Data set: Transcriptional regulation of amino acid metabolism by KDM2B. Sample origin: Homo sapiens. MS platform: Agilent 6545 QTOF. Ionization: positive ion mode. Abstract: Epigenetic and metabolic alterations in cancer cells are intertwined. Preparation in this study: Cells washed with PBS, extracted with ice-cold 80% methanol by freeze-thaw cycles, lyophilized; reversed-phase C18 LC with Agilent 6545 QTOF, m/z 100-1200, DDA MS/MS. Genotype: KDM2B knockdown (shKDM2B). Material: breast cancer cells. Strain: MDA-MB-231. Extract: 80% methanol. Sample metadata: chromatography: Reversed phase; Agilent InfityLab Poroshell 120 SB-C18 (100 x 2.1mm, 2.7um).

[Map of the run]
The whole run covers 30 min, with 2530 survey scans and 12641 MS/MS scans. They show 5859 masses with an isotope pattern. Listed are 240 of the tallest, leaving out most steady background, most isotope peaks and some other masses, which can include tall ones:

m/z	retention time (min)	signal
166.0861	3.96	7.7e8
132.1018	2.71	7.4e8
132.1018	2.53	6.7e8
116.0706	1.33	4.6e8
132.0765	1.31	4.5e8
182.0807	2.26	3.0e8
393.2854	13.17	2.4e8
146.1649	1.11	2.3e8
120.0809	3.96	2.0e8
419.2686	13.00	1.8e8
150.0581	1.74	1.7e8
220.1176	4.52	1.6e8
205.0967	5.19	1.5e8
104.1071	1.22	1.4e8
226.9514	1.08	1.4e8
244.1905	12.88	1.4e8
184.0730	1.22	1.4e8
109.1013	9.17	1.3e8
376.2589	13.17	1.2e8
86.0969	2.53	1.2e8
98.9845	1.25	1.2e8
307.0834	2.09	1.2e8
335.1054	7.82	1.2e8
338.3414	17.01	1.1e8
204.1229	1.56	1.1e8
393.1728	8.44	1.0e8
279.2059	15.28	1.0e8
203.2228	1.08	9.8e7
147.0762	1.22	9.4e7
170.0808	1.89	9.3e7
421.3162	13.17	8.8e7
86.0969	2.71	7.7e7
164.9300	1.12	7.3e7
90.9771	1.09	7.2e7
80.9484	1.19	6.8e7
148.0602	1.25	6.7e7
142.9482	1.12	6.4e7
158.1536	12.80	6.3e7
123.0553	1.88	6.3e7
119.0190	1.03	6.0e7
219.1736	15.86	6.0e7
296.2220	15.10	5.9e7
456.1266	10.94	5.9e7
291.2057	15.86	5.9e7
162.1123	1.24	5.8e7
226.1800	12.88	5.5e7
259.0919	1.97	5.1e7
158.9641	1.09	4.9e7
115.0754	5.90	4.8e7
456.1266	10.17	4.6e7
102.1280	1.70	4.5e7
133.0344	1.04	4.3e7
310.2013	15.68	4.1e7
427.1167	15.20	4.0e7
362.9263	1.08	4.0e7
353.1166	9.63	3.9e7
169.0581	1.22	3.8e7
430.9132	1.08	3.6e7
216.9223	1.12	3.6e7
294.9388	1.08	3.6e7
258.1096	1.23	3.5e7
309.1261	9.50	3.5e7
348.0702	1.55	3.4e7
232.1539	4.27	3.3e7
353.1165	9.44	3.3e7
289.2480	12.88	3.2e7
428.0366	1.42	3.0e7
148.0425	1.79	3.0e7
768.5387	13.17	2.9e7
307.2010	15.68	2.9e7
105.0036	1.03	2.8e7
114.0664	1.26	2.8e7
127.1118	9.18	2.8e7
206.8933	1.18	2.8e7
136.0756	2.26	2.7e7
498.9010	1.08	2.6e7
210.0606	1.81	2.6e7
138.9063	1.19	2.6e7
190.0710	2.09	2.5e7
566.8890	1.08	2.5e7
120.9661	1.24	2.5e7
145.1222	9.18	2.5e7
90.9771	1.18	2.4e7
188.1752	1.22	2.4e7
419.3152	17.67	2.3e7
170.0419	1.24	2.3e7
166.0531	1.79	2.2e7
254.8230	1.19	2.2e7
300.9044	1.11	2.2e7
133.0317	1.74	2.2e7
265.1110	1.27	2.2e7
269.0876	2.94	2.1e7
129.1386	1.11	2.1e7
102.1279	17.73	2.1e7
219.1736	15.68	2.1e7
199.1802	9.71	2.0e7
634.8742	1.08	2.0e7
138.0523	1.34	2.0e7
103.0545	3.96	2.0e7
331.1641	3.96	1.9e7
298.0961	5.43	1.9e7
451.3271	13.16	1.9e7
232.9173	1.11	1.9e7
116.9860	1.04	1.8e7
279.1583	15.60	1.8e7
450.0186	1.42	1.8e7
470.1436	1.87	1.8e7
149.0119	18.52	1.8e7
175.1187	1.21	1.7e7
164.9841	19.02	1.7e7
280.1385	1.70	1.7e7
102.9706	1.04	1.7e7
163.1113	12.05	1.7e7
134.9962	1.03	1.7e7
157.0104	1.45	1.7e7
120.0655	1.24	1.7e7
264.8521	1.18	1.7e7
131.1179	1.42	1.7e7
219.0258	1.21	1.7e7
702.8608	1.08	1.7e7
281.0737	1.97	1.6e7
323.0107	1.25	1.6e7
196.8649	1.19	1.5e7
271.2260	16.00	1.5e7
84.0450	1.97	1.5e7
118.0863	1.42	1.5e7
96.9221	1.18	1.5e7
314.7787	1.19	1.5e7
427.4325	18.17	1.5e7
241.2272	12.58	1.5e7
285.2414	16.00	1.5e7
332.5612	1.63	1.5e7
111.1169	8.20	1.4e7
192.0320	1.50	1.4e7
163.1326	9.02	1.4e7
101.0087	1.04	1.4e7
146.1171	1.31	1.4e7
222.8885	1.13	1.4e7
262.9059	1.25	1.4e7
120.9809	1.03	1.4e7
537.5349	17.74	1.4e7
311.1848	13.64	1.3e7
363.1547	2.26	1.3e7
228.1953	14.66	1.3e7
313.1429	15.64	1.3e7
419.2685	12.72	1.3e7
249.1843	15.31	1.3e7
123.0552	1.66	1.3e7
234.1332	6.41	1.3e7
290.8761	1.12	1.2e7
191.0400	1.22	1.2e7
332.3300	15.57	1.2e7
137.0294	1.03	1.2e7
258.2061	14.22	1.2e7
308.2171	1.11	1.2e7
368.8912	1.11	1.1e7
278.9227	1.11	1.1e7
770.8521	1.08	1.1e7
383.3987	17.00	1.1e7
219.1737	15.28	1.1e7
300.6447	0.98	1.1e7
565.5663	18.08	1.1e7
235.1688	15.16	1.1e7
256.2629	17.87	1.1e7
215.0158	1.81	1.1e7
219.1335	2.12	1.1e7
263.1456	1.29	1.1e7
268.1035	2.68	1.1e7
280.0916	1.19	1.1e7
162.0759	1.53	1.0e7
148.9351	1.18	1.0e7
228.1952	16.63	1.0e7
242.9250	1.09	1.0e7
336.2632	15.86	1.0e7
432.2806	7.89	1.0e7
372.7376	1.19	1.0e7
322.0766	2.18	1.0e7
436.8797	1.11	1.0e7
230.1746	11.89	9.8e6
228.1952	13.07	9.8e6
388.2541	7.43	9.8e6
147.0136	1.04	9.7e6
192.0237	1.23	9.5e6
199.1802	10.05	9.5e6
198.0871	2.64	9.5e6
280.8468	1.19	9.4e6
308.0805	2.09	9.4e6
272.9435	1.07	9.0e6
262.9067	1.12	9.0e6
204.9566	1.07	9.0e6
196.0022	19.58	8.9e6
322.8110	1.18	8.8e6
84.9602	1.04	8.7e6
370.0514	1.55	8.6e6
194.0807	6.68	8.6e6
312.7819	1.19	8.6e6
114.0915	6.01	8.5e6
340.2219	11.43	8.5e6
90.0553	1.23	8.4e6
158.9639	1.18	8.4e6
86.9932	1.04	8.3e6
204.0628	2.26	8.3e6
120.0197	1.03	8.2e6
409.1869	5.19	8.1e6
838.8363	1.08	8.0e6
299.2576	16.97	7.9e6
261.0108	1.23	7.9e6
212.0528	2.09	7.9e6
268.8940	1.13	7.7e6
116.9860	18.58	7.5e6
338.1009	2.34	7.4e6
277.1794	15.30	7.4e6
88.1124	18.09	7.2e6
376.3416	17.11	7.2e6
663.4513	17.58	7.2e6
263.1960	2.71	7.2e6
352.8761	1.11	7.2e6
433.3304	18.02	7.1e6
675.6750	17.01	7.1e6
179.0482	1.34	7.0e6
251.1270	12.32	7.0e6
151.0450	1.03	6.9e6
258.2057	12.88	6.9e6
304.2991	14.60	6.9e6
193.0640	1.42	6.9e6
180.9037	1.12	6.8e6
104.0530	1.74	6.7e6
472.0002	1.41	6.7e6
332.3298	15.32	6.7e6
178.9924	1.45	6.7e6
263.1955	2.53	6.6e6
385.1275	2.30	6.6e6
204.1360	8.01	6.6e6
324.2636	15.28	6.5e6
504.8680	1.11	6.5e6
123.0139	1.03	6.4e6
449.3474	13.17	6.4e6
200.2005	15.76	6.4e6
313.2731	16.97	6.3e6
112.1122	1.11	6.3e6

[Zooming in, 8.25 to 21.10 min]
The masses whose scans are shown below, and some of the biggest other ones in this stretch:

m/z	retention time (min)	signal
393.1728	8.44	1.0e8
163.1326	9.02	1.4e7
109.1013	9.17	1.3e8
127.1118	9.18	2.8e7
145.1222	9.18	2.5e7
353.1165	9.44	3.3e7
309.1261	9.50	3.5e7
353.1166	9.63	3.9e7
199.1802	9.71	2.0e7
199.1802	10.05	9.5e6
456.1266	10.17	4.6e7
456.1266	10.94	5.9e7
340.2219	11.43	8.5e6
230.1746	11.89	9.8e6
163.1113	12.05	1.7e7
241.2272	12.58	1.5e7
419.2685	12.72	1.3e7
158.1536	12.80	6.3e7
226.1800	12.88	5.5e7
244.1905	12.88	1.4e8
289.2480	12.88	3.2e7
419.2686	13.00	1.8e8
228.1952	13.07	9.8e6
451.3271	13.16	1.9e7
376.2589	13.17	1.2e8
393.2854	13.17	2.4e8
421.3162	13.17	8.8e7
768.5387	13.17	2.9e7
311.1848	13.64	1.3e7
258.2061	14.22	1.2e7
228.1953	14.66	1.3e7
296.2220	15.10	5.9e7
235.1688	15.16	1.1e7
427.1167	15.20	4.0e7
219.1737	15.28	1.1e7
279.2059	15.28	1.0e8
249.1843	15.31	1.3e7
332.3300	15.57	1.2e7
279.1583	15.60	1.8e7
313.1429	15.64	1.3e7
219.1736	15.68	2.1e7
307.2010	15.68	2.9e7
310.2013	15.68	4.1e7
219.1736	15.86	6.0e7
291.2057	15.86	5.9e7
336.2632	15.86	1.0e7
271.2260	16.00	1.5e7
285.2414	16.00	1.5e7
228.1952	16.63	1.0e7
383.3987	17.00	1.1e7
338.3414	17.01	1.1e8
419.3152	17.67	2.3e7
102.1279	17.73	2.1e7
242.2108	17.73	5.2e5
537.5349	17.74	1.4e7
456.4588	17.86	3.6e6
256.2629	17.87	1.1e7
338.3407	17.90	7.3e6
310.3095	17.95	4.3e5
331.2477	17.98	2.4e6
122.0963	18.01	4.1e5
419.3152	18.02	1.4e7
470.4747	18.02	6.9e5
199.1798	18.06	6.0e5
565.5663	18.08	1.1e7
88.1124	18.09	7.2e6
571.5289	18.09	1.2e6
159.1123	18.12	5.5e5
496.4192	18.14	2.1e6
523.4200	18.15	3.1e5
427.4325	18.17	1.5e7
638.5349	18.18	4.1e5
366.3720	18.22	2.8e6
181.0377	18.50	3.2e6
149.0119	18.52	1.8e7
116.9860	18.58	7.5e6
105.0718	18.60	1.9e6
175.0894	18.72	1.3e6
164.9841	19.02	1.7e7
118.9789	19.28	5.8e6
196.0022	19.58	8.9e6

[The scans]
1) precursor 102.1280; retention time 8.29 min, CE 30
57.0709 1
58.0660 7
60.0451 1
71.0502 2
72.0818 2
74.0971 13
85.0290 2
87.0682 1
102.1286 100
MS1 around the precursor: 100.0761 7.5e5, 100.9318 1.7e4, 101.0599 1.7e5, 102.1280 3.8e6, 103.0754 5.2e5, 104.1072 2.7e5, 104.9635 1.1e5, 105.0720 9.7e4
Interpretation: Likely Triethylamine, CCN(CC)CC (C6H15N, [M+H]+). Estimated probability 0.75.
Chance of each structure for C6H15N [M+H]+: 75% Triethylamine, CCN(CC)CC; 25% other
Peak formulas, by exact mass: 57.0709: C4H9+ (loss of C2H7N); 58.0660: C3H8N+ (loss of C3H8); 72.0818: C4H10N+ (loss of C2H6); 74.0971: C4H12N+ (loss of C2H4); 102.1286: precursor

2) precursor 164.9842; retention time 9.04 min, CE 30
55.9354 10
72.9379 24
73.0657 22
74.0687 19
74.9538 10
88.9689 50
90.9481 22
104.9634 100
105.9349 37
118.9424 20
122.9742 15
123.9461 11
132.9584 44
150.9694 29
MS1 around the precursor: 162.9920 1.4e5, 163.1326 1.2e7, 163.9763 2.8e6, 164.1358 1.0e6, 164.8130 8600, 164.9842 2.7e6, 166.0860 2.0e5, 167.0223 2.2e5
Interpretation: Reads as inorganic or metal-containing ion. Estimated probability 0.80.

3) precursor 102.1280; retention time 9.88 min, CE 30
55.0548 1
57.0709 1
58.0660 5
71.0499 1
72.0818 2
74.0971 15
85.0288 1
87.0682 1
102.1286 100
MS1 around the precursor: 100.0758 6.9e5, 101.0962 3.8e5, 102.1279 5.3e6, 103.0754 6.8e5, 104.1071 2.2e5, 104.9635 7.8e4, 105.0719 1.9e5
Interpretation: Likely Triethylamine, CCN(CC)CC (C6H15N, [M+H]+). Estimated probability 0.77. Likely class: Organonitrogen compounds.
Chance of each structure for C6H15N [M+H]+: 77% Triethylamine, CCN(CC)CC; 23% other
Peak formulas, by exact mass: 55.0548: C4H7+; 57.0709: C4H9+ (loss of C2H7N); 58.0660: C3H8N+ (loss of C3H8); 72.0818: C4H10N+ (loss of C2H6); 74.0971: C4H12N+ (loss of C2H4); 102.1286: precursor

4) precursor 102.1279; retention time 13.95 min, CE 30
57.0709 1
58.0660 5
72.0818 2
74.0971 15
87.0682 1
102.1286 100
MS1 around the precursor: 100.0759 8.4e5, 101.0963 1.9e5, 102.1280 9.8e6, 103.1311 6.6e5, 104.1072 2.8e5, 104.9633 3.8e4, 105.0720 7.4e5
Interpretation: Likely Triethylamine, CCN(CC)CC (C6H15N, [M+H]+). Estimated probability 0.78.
Chance of each structure for C6H15N [M+H]+: 78% Triethylamine, CCN(CC)CC; 22% other
Peak formulas, by exact mass: 57.0709: C4H9+ (loss of C2H7N); 58.0660: C3H8N+ (loss of C3H8); 72.0818: C4H10N+ (loss of C2H6); 74.0971: C4H12N+ (loss of C2H4); 102.1286: precursor

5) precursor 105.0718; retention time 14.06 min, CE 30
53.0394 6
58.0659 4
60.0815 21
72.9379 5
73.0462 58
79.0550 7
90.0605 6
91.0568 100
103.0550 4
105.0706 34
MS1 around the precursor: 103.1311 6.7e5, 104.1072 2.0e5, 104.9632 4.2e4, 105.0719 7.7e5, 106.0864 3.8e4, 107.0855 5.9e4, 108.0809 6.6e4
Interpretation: Neutral losses: CH4O to 73.0462. Small ions: 79.0550 C6H7+.

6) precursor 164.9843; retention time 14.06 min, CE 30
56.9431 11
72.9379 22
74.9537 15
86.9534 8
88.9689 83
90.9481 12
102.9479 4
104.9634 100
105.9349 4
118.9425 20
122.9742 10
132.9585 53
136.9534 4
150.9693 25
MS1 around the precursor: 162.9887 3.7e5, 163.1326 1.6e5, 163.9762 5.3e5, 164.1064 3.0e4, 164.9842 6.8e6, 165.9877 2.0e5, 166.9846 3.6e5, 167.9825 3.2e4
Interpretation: Reads as inorganic or metal-containing ion. Estimated probability 0.80.

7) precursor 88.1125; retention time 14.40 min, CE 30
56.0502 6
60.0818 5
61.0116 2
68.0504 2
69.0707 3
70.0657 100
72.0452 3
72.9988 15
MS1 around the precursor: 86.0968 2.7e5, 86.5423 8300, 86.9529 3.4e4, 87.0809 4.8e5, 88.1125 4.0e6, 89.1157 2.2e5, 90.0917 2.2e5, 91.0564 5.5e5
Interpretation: Not annotated.

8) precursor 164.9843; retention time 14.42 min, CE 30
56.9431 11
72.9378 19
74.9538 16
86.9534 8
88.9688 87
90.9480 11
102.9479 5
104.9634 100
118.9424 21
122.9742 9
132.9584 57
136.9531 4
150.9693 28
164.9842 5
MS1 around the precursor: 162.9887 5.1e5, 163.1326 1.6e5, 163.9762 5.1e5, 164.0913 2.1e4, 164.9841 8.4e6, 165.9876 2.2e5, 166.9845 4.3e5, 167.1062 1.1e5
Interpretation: Reads as inorganic or metal-containing ion. Estimated probability 0.80.

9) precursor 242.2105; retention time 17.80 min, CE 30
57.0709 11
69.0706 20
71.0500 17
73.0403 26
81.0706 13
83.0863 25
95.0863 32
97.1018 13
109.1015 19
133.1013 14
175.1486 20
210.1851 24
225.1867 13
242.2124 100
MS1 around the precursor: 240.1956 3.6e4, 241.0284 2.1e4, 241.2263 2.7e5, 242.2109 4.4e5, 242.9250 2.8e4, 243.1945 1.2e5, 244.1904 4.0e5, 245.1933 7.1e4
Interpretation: Likely formula C14H27NO2 ([M+H]+, ion C14H28NO2+). Estimated probability 0.74.
Chance of each structure for C14H27NO2 [M+H]+: 23% methyl (Z)-13-aminotridec-8-enoate, COC(=O)CCCCCCC=CCCCCN; 77% other
Peak formulas, by exact mass: 57.0709: C4H9+ (loss of C10H19NO2); 69.0706: C5H9+ (loss of C9H19NO2); 71.0500: C4H7O+ (loss of C10H21NO); 81.0706: C6H9+ (loss of C8H19NO2); 83.0863: C6H11+ (loss of C8H17NO2); 95.0863: C7H11+ (loss of C7H17NO2); 97.1018: C7H13+ (loss of C7H15NO2); 109.1015: C8H13+ (loss of C6H15NO2); 133.1013: C10H13+; 175.1486: C13H19+; 210.1851: C13H24NO+ (loss of CH4O); 225.1867: C14H25O2+ (loss of NH3); 242.2124: precursor

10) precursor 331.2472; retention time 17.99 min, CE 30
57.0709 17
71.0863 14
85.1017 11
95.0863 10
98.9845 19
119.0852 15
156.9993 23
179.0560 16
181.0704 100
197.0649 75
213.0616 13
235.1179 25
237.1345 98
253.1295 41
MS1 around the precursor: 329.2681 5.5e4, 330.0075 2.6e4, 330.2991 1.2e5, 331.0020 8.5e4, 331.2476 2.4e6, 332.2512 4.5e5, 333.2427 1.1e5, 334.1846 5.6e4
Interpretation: Small ions: 95.0863 C7H11+, 85.1017 C6H13+, 71.0863 C5H11+.

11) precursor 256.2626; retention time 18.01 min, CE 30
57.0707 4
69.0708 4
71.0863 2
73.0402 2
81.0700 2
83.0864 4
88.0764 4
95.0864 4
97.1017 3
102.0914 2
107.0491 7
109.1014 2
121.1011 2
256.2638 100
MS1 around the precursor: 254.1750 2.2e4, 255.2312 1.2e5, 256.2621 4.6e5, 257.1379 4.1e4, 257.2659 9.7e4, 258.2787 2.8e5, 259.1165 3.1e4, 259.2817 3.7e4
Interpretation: Likely formula C16H33NO ([M+H]+, ion C16H34NO+). Estimated probability 0.73.
Chance of each structure for C16H33NO [M+H]+: 33% Palmitamide, CCCCCCCCCCCCCCCC(N)=O; 67% other
Peak formulas, by exact mass: 57.0707: C4H9+ (loss of C12H25NO); 69.0708: C5H9+ (loss of C11H25NO); 71.0863: C5H11+ (loss of C11H23NO); 81.0700: C6H9+; 83.0864: C6H11+ (loss of C10H23NO); 88.0764: C4H10NO+ (loss of C12H24); 95.0864: C7H11+; 97.1017: C7H13+ (loss of C9H21NO); 102.0914: C5H12NO+ (loss of C11H22); 109.1014: C8H13+; 121.1011: C9H13+; 256.2638: precursor

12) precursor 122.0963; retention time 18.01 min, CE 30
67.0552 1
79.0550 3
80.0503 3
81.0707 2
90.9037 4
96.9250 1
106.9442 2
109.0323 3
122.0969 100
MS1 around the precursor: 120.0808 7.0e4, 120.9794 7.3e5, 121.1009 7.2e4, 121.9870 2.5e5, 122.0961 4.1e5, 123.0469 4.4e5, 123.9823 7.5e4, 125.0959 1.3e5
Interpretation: Composition C8H12N+; not identified further.

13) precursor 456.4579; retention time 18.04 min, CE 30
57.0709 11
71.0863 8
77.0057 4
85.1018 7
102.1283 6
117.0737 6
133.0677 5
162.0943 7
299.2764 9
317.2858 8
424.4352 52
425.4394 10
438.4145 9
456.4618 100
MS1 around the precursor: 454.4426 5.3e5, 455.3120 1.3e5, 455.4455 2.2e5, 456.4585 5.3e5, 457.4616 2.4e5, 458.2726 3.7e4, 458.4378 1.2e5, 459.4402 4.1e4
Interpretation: Neutral losses: CH4O to 424.4352. Small ions: 102.1283 C6H16N+, 85.1018 C6H13+, 71.0863 C5H11+.

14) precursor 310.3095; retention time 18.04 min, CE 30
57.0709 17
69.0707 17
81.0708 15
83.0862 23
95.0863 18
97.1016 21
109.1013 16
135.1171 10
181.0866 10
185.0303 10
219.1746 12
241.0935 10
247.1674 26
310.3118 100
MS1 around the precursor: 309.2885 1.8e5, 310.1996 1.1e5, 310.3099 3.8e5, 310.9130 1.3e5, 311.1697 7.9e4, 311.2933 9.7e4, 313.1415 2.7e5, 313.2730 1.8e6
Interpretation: Composition C20H40NO+; not identified further. Estimated probability 0.94.
Peak formulas, by exact mass: 57.0709: C4H9+; 69.0707: C5H9+; 81.0708: C6H9+; 83.0862: C6H11+; 95.0863: C7H11+; 97.1016: C7H13+; 109.1013: C8H13+; 135.1171: C10H15+; 310.3118: precursor

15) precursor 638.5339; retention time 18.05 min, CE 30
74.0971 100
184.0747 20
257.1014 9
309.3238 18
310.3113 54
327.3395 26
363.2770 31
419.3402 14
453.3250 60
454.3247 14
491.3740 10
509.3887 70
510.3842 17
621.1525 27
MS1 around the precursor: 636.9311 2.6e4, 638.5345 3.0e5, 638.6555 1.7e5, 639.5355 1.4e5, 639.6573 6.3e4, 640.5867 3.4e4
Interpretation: Small ions: 74.0971 C4H12N+.

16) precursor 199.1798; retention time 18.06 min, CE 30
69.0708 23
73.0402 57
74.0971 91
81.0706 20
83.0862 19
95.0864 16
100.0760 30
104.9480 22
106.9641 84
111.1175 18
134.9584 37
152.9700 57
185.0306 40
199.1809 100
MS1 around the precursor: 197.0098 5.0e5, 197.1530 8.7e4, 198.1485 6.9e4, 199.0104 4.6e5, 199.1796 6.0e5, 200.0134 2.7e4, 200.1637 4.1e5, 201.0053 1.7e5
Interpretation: Likely formula C11H22N2O ([M+H]+, ion C11H23N2O+). A better scan would help confirm this. Estimated probability 0.85.
Peak formulas, by exact mass: 69.0708: C5H9+ (loss of C6H14N2O); 73.0402: C2H5N2O+ (loss of C9H18); 74.0971: C4H12N+ (loss of C7H11NO); 81.0706: C6H9+ (loss of C5H14N2O); 83.0862: C6H11+ (loss of C5H12N2O); 95.0864: C7H11+ (loss of C4H12N2O); 100.0760: C5H10NO+ (loss of C6H13N); 111.1175: C8H15+ (loss of C3H8N2O); 199.1809: precursor

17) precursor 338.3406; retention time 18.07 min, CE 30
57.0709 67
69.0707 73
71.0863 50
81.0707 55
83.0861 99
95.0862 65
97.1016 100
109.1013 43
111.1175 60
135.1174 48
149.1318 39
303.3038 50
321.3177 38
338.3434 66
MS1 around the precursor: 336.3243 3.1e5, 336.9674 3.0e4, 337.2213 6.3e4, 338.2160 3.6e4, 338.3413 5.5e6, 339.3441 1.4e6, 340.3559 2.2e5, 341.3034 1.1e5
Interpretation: Likely formula C22H43NO ([M+H]+, ion C22H44NO+). Estimated probability 0.95.
Peak formulas, by exact mass: 57.0709: C4H9+; 69.0707: C5H9+; 71.0863: C5H11+; 81.0707: C6H9+; 83.0861: C6H11+; 95.0862: C7H11+; 97.1016: C7H13+; 109.1013: C8H13+; 111.1175: C8H15+; 135.1174: C10H15+; 338.3434: precursor

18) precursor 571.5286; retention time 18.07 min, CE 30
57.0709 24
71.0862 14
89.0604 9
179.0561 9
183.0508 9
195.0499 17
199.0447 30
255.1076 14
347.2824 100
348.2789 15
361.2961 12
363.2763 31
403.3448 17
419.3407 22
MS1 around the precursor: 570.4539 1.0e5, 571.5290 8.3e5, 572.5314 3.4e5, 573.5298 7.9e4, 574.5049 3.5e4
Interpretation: Small ions: 89.0604 C4H9O2+, 71.0862 C5H11+.

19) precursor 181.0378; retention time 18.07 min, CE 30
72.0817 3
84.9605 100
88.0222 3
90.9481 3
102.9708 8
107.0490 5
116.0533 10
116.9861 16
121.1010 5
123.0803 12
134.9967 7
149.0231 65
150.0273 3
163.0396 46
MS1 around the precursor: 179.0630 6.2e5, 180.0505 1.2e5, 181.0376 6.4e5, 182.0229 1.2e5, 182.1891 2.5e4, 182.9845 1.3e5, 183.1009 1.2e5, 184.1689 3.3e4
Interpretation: Reads as metal adduct ion. Estimated probability 0.58.

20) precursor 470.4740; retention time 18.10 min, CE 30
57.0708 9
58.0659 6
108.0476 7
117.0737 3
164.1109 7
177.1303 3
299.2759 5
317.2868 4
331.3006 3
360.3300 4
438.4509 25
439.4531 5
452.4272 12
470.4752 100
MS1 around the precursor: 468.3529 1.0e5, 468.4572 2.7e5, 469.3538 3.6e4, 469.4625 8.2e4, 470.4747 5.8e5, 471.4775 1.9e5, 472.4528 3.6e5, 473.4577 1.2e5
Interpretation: Neutral losses: CH4O to 438.4509. Small ions: 58.0659 C3H8N+.

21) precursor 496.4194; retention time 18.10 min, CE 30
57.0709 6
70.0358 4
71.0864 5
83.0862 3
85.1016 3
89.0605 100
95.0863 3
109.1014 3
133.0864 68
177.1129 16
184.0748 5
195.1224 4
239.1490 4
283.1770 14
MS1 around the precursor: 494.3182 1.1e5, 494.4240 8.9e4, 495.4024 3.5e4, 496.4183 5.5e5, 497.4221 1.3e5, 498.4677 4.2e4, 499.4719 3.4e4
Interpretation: Likely formula C26H54O7 ([M+NH4]+, ion C26H58NO7+). Estimated probability 0.88.
Peak formulas, by exact mass: 57.0709: C4H9+; 71.0864: C5H11+; 195.1224: C8H19O5+; 283.1770: C12H27O7+

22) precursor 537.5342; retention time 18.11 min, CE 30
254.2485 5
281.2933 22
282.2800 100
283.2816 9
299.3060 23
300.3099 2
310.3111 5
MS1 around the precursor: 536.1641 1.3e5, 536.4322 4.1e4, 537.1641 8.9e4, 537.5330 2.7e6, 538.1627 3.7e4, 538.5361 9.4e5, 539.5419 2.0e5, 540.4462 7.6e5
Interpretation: Tentatively N-[2-(hexadecanoylamino)ethyl]hexadecanamide, CCCCCCCCCCCCCCCC(=O)NCCNC(=O)CCCCCCCCCCCCCCC or a related isomer (C34H68N2O2, [M+H]+). Estimated probability 0.68.
Peak formulas, by exact mass: 254.2485: C16H32NO+; 282.2800: C18H36NO+; 299.3060: C18H39N2O+; 310.3111: C20H40NO+

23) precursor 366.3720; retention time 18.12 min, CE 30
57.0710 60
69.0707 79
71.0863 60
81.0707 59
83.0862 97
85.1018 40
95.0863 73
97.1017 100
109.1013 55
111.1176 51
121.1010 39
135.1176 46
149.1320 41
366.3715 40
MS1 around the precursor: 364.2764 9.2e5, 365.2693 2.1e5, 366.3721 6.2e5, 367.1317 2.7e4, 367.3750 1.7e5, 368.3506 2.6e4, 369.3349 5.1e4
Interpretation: Likely formula C24H47NO ([M+H]+, ion C24H48NO+). Estimated probability 0.92.
Peak formulas, by exact mass: 57.0710: C4H9+; 69.0707: C5H9+; 71.0863: C5H11+; 81.0707: C6H9+; 83.0862: C6H11+; 85.1018: C6H13+; 95.0863: C7H11+; 97.1017: C7H13+; 109.1013: C8H13+; 111.1176: C8H15+; 121.1010: C9H13+; 135.1176: C10H15+; 149.1320: C11H17+; 366.3715: precursor

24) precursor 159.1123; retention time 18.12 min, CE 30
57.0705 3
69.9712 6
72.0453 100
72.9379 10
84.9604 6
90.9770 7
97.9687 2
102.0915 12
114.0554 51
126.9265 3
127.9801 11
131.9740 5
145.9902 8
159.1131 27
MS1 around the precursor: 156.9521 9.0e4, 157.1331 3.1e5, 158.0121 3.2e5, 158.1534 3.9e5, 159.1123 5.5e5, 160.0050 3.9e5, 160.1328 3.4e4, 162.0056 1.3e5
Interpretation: Tentatively N,N-dimethylmorpholine-4-carboxamide, CN(C)C(=O)N1CCOCC1 (C7H14N2O2, [M+H]+). Estimated probability 0.54.
Chance of each structure for C7H14N2O2 [M+H]+: 54% N,N-dimethylmorpholine-4-carboxamide, CN(C)C(=O)N1CCOCC1; 46% other
Peak formulas, by exact mass: 72.0453: C3H6NO+ (loss of C4H9NO); 102.0915: C5H12NO+ (loss of C2H3NO); 114.0554: C5H8NO2+ (loss of C2H7N); 159.1131: precursor

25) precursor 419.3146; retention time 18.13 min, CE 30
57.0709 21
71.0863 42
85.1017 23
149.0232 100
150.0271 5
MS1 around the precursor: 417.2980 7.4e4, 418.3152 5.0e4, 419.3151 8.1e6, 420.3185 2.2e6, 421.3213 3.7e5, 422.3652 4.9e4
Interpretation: Small ions: 85.1017 C6H13+, 71.0863 C5H11+.

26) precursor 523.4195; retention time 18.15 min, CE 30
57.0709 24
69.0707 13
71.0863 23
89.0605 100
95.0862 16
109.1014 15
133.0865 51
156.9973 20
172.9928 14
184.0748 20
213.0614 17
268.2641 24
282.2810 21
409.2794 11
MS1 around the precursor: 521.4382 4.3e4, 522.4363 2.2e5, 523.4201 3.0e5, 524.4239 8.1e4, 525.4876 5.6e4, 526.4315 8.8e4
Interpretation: Ion formula probably C28H59O8+. Estimated probability 0.58.
Chance of each structure for C28H58O8 [M+H]+: 33% CCCCCCCCCCCCCCOCCOCCOCCOCCOCCOCCOCCO; 67% other
Peak formulas, by exact mass: 57.0709: C4H9+; 69.0707: C5H9+; 71.0863: C5H11+; 95.0862: C7H11+; 109.1014: C8H13+; 213.0614: C6H13O8+

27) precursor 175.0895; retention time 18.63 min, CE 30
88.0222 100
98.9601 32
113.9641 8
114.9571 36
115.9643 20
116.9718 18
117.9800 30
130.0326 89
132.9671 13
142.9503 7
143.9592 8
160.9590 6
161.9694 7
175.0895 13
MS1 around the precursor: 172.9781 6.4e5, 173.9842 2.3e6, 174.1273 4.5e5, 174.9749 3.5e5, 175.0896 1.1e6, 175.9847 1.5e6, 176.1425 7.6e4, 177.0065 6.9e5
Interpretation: Tentatively N,N-dimethylmorpholine-4-carbothioamide, CN(C)C(=S)N1CCOCC1 (C7H14N2OS, [M+H]+). A better scan would help confirm this. Estimated probability 0.60.
Chance of each structure for C7H14N2OS [M+H]+: 60% N,N-dimethylmorpholine-4-carbothioamide, CN(C)C(=S)N1CCOCC1; 40% other
Peak formulas, by exact mass: 88.0222: C3H6NS+ (loss of C4H9NO); 130.0326: C5H8NOS+ (loss of C2H7N); 175.0895: precursor

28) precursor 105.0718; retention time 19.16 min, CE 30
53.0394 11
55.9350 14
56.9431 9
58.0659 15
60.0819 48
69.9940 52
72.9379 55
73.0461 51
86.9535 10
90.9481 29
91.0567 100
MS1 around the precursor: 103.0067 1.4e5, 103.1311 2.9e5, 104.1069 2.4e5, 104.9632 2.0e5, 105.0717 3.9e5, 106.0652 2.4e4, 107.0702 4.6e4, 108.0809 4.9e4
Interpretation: Neutral losses: CH4O to 73.0461.

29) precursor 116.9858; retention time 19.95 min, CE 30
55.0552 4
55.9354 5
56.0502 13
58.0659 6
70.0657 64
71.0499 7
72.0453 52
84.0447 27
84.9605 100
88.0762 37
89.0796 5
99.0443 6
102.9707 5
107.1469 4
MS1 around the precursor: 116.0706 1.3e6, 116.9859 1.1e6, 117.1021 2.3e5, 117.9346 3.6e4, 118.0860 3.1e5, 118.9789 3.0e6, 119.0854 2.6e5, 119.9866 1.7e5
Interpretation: Neutral losses: CH4O to 84.9605.

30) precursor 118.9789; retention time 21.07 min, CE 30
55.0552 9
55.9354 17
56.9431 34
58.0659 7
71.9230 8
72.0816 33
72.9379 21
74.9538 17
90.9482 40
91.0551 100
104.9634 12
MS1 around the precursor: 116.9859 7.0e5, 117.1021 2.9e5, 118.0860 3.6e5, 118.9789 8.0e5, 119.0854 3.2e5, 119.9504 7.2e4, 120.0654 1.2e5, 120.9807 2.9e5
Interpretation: Reads as inorganic or metal-containing ion. Estimated probability 0.80.

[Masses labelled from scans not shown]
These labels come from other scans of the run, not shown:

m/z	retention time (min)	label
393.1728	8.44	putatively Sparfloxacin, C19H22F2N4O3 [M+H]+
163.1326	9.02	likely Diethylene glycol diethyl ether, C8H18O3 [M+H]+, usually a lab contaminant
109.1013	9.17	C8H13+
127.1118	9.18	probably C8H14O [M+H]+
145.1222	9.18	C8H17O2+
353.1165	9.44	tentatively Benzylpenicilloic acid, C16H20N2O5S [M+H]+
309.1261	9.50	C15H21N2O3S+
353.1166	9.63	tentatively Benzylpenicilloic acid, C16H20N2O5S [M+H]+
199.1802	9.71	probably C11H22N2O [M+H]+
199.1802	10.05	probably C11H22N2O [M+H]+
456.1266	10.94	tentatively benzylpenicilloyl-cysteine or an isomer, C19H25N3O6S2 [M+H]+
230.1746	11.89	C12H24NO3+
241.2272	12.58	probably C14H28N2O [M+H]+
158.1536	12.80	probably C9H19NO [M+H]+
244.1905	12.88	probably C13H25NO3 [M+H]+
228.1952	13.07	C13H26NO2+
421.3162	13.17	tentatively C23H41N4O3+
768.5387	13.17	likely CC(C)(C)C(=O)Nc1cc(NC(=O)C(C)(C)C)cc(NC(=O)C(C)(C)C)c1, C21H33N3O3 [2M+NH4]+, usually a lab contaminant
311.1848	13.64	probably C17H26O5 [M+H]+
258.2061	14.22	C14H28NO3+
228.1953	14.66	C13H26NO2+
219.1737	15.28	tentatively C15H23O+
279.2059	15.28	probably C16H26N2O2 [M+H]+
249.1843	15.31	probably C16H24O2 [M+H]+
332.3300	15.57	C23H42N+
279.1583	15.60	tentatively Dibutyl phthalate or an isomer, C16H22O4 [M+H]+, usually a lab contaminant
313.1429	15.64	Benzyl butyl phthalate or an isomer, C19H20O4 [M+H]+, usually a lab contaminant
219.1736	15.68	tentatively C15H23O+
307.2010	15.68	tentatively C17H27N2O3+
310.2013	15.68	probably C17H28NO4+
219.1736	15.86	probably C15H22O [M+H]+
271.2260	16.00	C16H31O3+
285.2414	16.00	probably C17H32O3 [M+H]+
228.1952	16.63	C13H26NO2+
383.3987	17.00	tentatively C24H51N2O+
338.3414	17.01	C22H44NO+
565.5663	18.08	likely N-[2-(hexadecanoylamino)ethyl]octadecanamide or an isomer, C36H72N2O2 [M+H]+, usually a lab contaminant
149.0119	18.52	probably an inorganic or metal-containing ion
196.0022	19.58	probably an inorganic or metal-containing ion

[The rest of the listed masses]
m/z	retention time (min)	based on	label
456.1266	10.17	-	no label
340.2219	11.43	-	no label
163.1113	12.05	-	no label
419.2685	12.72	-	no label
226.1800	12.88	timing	probably [M+H-H2O]+ of the molecule that gives 244.1905 (C13H25NO3)
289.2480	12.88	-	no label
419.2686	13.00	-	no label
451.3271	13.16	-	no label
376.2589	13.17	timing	probably [M+H]+ of the molecule that gives 768.5387 (C21H33N3O3), usually a lab contaminant
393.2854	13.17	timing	probably [M+NH4]+ of the molecule that gives 768.5387 (C21H33N3O3), usually a lab contaminant
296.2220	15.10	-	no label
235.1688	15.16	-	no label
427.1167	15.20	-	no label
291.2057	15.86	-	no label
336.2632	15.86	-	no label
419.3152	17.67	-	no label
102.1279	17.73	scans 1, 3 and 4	likely Triethylamine, C6H15N [M+H]+, usually a lab contaminant
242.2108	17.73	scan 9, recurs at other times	probably C14H27NO2 [M+H]+ (perhaps background, or a peak's tail)
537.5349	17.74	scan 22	tentatively N-[2-(hexadecanoylamino)ethyl]hexadecanamide or an isomer, C34H68N2O2 [M+H]+, usually a lab contaminant
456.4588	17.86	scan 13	no label
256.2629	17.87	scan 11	probably C16H33NO [M+H]+
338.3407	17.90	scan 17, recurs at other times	probably C22H43NO [M+H]+ (perhaps background, or a peak's tail)
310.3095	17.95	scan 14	C20H40NO+
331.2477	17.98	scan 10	no label
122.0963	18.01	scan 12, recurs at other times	probably C8H12N+ (perhaps background, or a peak's tail)
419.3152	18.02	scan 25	no label
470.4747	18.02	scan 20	no label
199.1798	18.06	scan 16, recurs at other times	probably C11H22N2O [M+H]+ (perhaps background, or a peak's tail)
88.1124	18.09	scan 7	no label
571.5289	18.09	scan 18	no label
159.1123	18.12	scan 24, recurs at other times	tentatively N,N-dimethylmorpholine-4-carboxamide, C7H14N2O2 [M+H]+ (perhaps background, or a peak's tail)
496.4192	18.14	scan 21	probably C26H54O7 [M+NH4]+, in a PEG-type series, so probably a contaminant
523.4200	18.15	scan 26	tentatively C28H59O8+
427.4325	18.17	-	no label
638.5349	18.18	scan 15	no label
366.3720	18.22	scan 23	probably C24H47NO [M+H]+
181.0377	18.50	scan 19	probably a metal adduct ion
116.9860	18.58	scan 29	no label
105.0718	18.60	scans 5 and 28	no label
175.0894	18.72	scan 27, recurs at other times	tentatively N,N-dimethylmorpholine-4-carbothioamide, C7H14N2OS [M+H]+ (perhaps background, or a peak's tail)
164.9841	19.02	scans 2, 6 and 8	probably an inorganic or metal-containing ion
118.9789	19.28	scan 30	probably an inorganic or metal-containing ion

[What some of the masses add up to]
- At 12.88 min, 2 masses probably come from one molecule, C13H25NO3: 244.1905 [M+H]+ and 226.1800 [M+H-H2O]+.
- At 13.17 min, 3 masses probably come from one molecule, likely CC(C)(C)C(=O)Nc1cc(NC(=O)C(C)(C)C)cc(NC(=O)C(C)(C)C)c1 (C21H33N3O3), usually a lab contaminant: 768.5387 [2M+NH4]+, 376.2589 [M+H]+ and 393.2854 [M+NH4]+.